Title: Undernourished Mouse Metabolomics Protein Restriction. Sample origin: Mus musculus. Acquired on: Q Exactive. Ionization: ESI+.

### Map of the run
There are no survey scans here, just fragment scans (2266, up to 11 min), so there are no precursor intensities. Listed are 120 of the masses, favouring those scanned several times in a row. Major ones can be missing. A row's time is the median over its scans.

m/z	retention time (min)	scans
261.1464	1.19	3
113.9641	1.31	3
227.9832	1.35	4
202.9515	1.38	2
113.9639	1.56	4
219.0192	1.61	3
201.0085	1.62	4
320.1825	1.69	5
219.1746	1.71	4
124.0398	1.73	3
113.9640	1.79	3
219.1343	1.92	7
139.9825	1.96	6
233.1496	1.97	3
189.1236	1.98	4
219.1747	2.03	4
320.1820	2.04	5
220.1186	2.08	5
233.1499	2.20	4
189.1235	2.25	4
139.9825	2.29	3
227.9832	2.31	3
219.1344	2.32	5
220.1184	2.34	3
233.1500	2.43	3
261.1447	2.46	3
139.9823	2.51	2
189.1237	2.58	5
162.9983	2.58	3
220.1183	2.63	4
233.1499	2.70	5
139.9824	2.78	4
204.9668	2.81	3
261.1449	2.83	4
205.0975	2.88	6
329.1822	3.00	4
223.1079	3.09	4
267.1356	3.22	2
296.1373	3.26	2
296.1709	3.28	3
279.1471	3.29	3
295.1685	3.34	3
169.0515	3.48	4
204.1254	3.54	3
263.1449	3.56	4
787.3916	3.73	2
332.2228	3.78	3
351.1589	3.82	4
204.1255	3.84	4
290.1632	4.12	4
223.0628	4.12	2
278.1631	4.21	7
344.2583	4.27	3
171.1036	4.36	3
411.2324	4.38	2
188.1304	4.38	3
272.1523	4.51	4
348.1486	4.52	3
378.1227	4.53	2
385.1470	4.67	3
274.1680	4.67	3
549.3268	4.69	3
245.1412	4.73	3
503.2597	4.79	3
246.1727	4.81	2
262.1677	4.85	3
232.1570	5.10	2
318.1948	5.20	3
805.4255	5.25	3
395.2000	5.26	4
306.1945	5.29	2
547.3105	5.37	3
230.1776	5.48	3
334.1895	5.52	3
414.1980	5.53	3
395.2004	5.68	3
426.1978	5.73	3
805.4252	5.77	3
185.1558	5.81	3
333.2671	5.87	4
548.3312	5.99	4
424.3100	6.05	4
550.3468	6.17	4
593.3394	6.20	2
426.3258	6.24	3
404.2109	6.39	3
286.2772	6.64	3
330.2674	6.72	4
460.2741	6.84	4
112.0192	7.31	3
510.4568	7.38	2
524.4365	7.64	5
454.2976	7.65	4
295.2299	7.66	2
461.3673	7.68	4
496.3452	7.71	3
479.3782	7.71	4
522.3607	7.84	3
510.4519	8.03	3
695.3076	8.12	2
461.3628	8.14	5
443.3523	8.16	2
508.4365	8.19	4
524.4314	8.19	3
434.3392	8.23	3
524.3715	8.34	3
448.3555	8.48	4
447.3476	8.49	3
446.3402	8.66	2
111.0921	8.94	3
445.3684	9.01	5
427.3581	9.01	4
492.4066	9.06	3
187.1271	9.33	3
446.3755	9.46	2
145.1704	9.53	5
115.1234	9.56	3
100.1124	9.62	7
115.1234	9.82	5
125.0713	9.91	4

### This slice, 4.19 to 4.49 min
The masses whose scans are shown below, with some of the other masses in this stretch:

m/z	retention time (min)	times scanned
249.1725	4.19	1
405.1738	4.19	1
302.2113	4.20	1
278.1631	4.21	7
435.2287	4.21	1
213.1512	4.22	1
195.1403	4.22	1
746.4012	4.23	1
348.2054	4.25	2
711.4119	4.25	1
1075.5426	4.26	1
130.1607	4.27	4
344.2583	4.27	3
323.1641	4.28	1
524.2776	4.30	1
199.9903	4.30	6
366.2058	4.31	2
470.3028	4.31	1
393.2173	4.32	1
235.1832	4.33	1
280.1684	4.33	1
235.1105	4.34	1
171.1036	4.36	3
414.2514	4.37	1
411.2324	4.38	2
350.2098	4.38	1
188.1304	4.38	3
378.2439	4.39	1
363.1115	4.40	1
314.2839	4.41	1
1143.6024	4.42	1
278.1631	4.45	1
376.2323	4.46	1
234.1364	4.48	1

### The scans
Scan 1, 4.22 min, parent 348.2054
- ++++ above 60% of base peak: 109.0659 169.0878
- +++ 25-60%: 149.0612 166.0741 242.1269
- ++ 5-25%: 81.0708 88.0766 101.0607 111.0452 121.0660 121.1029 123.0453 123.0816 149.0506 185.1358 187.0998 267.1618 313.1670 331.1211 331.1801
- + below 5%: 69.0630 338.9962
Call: The ion is C16H30NO7+. A better scan would help confirm this.
Peak assignments:
- m/z 313.1670 C16H25O6+ (loss of H2O + NH3)
- m/z 267.1618 C15H23O4+
- m/z 242.1269 C8H20NO7+
- m/z 169.0878 C9H13O3+
- m/z 149.0612 C9H9O2+
- m/z 123.0816 C8H11O+
- m/z 123.0453 C7H7O2+
- m/z 121.1029 C9H13+
- m/z 121.0660 C8H9O+
- m/z 111.0452 C6H7O2+
- m/z 109.0659 C7H9O+
- m/z 101.0607 C5H9O2+
- m/z 81.0708 C6H9+

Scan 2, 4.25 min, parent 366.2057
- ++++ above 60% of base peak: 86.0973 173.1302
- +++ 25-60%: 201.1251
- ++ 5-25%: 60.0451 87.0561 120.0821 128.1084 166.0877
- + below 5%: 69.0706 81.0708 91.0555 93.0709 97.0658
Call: Ion C18H28N3O5+, likely [M+H]+ of C18H27N3O5; structure open. A better scan would help confirm this.
Peak assignments:
- m/z 201.1251 C9H17N2O3+
- m/z 173.1302 C8H17N2O2+
- m/z 166.0877 C9H12NO2+
- m/z 128.1084 C7H14NO+
- m/z 120.0821 C8H10N+
- m/z 87.0561 C3H7N2O+
- m/z 86.0973 C5H12N+
- m/z 69.0706 C5H9+
- m/z 60.0451 C2H6NO+
Chance of each structure for C18H27N3O5 [M+H]+:
- Ser-Ile-Phe, CCC(C)C(NC(=O)C(N)CO)C(=O)NC(Cc1ccccc1)C(=O)O: 19%
- Ser-Leu-Phe, CC(C)CC(NC(=O)C(N)CO)C(=O)NC(Cc1ccccc1)C(=O)O: 10%
- something else: 71%

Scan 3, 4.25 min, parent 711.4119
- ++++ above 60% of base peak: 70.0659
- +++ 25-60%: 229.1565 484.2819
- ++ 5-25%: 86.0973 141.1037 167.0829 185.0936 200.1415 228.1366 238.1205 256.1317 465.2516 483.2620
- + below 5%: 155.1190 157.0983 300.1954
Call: Small ions: 86.0973 C5H12N+, 70.0659 C4H8N+. Possible markers: 86.0973 (leucine or isoleucine immonium), 70.0659 (proline immonium). Formula: undetermined. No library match.

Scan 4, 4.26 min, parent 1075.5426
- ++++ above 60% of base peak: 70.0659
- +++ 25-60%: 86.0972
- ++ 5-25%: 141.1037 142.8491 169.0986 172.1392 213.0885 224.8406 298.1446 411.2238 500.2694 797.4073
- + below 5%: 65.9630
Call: Ion formula probably C49H75N10O17+. A better scan would help confirm this.
Peak assignments:
- m/z 169.0986 C8H13N2O2+
- m/z 141.1037 C7H13N2O+
- m/z 86.0972 C5H12N+
- m/z 70.0659 C4H8N+

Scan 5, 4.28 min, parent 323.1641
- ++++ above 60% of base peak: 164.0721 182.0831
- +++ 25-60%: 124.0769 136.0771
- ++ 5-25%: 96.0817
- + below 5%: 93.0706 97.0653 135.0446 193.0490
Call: Ion formula probably C16H23N2O5+.
Peak assignments:
- m/z 182.0831 C9H12NO3+
- m/z 164.0721 C9H10NO2+
- m/z 136.0771 C8H10NO+
- m/z 124.0769 C7H10NO+
- m/z 96.0817 C6H10N+

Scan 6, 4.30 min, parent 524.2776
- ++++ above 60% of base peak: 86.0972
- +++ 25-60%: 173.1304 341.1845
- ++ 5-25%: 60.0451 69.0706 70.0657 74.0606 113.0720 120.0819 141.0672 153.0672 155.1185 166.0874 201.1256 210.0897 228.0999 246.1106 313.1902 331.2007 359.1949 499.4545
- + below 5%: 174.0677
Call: Ion C24H38N5O8+, likely [M+H]+ of C24H37N5O8; structure open. A better scan would help confirm this.
Peak assignments:
- m/z 201.1256 C9H17N2O3+
- m/z 174.0677 C9H8N3O+
- m/z 173.1304 C8H17N2O2+
- m/z 166.0874 C9H12NO2+
- m/z 155.1185 C8H15N2O+
- m/z 153.0672 C7H9N2O2+
- m/z 141.0672 C6H9N2O2+
- m/z 120.0819 C8H10N+
- m/z 113.0720 C5H9N2O+
- m/z 86.0972 C5H12N+
- m/z 74.0606 C3H8NO+
- m/z 70.0657 C4H8N+
- m/z 69.0706 C5H9+
- m/z 60.0451 C2H6NO+

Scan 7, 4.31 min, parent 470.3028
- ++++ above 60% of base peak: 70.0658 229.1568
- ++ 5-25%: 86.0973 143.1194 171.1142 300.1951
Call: Ion C22H40N5O6+, likely [M+H]+ of C22H39N5O6; structure open. A better scan would help confirm this.
Peak assignments:
- m/z 171.1142 C8H15N2O2+
- m/z 143.1194 C7H15N2O+
- m/z 86.0973 C5H12N+
- m/z 70.0658 C4H8N+

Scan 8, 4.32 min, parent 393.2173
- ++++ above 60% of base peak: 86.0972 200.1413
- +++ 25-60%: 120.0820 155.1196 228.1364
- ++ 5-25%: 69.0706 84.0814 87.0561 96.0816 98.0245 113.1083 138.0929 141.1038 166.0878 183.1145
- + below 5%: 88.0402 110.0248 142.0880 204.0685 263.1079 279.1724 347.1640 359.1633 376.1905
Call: [M+H]+ of C19H28N4O5; a weak lead is Asn-Ile-Phe, CCC(C)C(NC(=O)C(N)CC(N)=O)C(=O)NC(Cc1ccccc1)C(=O)O or something close to it. Class: Polypeptides.
Peak assignments:
- m/z 376.1905 C19H26N3O5+ (loss of NH3)
- m/z 279.1724 C15H23N2O3+
- m/z 183.1145 C9H15N2O2+
- m/z 166.0878 C9H12NO2+
- m/z 155.1196 C8H15N2O+
- m/z 142.0880 C7H12NO2+
- m/z 141.1038 C7H13N2O+
- m/z 138.0929 C8H12NO+
- m/z 120.0820 C8H10N+
- m/z 113.1083 C6H13N2+
- m/z 110.0248 C5H4NO2+
- m/z 98.0245 C4H4NO2+
- m/z 96.0816 C6H10N+
- m/z 87.0561 C3H7N2O+
- m/z 86.0972 C5H12N+
- m/z 84.0814 C5H10N+
- m/z 69.0706 C5H9+
Chance of each structure for C19H28N4O5 [M+H]+:
- Asn-Ile-Phe, CCC(C)C(NC(=O)C(N)CC(N)=O)C(=O)NC(Cc1ccccc1)C(=O)O: 10%
- Asn-Leu-Phe, CC(C)CC(NC(=O)C(N)CC(N)=O)C(=O)NC(Cc1ccccc1)C(=O)O: 8%
- something else: 82%

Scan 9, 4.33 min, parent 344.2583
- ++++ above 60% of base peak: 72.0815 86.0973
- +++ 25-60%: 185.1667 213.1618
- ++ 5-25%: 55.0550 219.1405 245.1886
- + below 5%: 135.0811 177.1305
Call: Ion C17H34N3O4+, likely [M+H]+ of C17H33N3O4; structure open. A better scan would help confirm this.
Peak assignments:
- m/z 245.1886 C12H25N2O3+ (loss of C5H9NO)
- m/z 219.1405 C14H19O2+
- m/z 213.1618 C11H21N2O2+
- m/z 185.1667 C10H21N2O+
- m/z 86.0973 C5H12N+
- m/z 72.0815 C4H10N+
- m/z 55.0550 C4H7+

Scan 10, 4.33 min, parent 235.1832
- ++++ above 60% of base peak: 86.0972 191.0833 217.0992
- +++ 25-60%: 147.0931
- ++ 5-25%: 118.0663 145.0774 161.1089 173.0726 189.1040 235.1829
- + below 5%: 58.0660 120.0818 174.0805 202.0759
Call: Ion C14H23N2O+, likely [M+H]+ of C14H22N2O; structure open.

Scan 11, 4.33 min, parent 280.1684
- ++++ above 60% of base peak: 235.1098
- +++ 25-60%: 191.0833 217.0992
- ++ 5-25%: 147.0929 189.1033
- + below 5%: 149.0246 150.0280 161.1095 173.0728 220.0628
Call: Ion formula probably C14H22N3O3+. A better scan would help confirm this.
Peak assignments:
- m/z 235.1098 C12H15N2O3+ (loss of C2H7N)
- m/z 217.0992 C12H13N2O2+
- m/z 191.0833 C10H11N2O2+ (loss of C4H11NO)
- m/z 189.1033 C11H13N2O+ (loss of C3H9NO2)
- m/z 147.0929 C9H11N2+

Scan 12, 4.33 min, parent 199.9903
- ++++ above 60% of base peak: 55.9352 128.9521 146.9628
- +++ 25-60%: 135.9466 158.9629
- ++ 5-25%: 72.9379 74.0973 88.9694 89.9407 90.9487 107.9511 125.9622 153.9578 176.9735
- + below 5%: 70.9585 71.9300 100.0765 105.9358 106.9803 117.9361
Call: Likely inorganic or metal-containing ion.

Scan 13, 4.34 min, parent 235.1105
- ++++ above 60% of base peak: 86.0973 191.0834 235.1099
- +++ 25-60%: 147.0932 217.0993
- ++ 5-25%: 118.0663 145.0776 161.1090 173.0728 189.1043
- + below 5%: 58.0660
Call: The ion is C12H15N2O3+. A better scan would help confirm this.
Peak assignments:
- m/z 235.1099 C12H15N2O3+ (precursor)
- m/z 217.0993 C12H13N2O2+ (loss of H2O)
- m/z 191.0834 C10H11N2O2+ (loss of C2H4O)
- m/z 189.1043 C11H13N2O+ (loss of CH2O2)
- m/z 173.0728 C10H9N2O+ (loss of C2H6O2)
- m/z 161.1090 C10H13N2+ (loss of C2H2O3)
- m/z 147.0932 C9H11N2+ (loss of C3H4O3)
- m/z 145.0776 C9H9N2+ (loss of C3H6O3)
- m/z 118.0663 C8H8N+

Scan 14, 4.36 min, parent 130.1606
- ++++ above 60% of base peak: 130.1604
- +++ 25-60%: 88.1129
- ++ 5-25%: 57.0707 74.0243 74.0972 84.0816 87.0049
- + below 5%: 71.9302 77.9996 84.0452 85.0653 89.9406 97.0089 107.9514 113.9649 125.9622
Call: The ion is C8H20N+. Class: Organonitrogen compounds. A better scan would help confirm this.
Peak assignments:
- m/z 130.1604 C8H20N+ (precursor)
- m/z 88.1129 C5H14N+ (loss of C3H6)
- m/z 74.0972 C4H12N+ (loss of C4H8)
- m/z 57.0707 C4H9+ (loss of C4H11N)

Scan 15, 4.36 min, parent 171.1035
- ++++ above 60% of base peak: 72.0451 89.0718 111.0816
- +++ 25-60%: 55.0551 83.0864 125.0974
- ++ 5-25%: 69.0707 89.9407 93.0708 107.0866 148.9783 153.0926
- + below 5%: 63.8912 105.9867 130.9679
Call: Ion C9H15O3+, likely [M+H]+ of C9H14O3; structure open. A better scan would help confirm this.
Peak assignments:
- m/z 153.0926 C9H13O2+ (loss of H2O)
- m/z 125.0974 C8H13O+ (loss of CH2O2)
- m/z 111.0816 C7H11O+ (loss of C2H4O2)
- m/z 107.0866 C8H11+ (loss of CH2O2 + H2O)
- m/z 93.0708 C7H9+ (loss of C2H6O3)
- m/z 83.0864 C6H11+ (loss of C3H4O3)
- m/z 69.0707 C5H9+
- m/z 55.0551 C4H7+

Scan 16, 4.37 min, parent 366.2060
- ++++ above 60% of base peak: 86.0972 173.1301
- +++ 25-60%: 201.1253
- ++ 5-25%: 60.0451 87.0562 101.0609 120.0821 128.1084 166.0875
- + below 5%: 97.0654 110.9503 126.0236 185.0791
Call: Ion formula probably C18H28N3O5+. A better scan would help confirm this.
Peak assignments:
- m/z 201.1253 C9H17N2O3+
- m/z 173.1301 C8H17N2O2+
- m/z 166.0875 C9H12NO2+
- m/z 128.1084 C7H14NO+
- m/z 120.0821 C8H10N+
- m/z 101.0609 C5H9O2+
- m/z 97.0654 C6H9O+
- m/z 87.0562 C3H7N2O+
- m/z 86.0972 C5H12N+
- m/z 60.0451 C2H6NO+

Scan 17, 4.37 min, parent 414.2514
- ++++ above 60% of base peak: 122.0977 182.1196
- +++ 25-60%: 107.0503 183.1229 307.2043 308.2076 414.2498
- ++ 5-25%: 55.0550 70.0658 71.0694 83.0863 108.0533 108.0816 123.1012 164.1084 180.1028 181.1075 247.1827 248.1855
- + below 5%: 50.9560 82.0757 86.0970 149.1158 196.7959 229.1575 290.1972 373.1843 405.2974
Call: Small ions: 122.0977 C8H12N+, 108.0816 C7H10N+, 83.0863 C6H11+, 70.0658 C4H8N+, 55.0550 C4H7+. Possible markers: 70.0658 (proline immonium). Formula: undetermined. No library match.

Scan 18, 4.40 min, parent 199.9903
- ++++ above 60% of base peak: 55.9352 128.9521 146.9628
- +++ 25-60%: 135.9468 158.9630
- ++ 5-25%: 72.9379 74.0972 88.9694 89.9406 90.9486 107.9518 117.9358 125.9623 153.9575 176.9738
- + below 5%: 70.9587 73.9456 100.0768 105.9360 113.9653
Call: Likely inorganic or metal-containing ion.

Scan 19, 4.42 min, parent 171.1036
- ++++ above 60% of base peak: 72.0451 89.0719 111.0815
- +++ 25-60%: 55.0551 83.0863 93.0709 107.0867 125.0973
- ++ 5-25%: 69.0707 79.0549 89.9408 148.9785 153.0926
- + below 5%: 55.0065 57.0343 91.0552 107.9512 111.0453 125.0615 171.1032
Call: Ion C9H15O3+, likely [M+H]+ of C9H14O3; structure open. A better scan would help confirm this.
Peak assignments:
- m/z 171.1032 C9H15O3+ (precursor)
- m/z 153.0926 C9H13O2+ (loss of H2O)
- m/z 125.0973 C8H13O+ (loss of CH2O2)
- m/z 111.0815 C7H11O+ (loss of C2H4O2)
- m/z 107.0867 C8H11+ (loss of CH2O2 + H2O)
- m/z 93.0709 C7H9+ (loss of C2H6O3)
- m/z 83.0863 C6H11+ (loss of C3H4O3)
- m/z 79.0549 C6H7+ (loss of C3H8O3)
- m/z 69.0707 C5H9+
- m/z 55.0551 C4H7+

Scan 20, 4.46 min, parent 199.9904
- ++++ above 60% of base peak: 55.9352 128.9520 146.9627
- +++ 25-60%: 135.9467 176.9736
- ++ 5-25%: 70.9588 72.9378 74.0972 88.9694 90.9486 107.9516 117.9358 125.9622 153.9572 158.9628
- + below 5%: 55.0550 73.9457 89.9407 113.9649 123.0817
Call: Likely inorganic or metal-containing ion.

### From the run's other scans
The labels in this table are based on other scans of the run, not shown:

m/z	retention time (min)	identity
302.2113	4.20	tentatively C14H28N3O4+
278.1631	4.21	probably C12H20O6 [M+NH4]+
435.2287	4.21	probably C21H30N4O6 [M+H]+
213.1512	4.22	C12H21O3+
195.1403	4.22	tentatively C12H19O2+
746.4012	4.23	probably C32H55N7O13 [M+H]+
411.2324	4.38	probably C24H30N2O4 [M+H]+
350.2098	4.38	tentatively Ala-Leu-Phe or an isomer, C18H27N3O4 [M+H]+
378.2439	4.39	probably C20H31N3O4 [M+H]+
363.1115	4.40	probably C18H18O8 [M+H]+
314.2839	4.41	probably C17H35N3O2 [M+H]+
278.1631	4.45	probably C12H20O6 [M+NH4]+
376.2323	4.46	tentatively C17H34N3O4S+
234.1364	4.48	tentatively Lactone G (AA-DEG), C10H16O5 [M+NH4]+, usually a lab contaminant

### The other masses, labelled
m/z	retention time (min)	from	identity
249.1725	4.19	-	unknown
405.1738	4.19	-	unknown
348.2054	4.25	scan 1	probably C16H30NO7+
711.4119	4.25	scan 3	unknown
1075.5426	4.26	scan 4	tentatively C49H75N10O17+
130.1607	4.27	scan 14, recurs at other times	probably C8H20N+ (perhaps background, or a peak's tail)
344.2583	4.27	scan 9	probably C17H33N3O4 [M+H]+
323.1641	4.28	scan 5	tentatively C16H23N2O5+
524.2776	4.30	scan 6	probably C24H37N5O8 [M+H]+
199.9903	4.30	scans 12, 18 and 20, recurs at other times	probably an inorganic or metal-containing ion (perhaps background, or a peak's tail)
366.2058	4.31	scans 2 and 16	probably C18H27N3O5 [M+H]+
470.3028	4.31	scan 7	probably C22H39N5O6 [M+H]+
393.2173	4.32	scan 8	tentatively Asn-Ile-Phe or an isomer, C19H28N4O5 [M+H]+
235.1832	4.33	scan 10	probably C14H22N2O [M+H]+
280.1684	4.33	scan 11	tentatively C14H22N3O3+
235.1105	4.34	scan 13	probably C12H15N2O3+
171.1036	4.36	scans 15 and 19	probably C9H14O3 [M+H]+
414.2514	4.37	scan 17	unknown
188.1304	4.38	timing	probably [M+NH4]+ of the molecule that gives 171.1036 (C9H14O3)
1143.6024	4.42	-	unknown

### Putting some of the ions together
- At 4.36 min, 2 masses probably come from one molecule, C9H14O3: 171.1036 [M+H]+ and 188.1304 [M+NH4]+.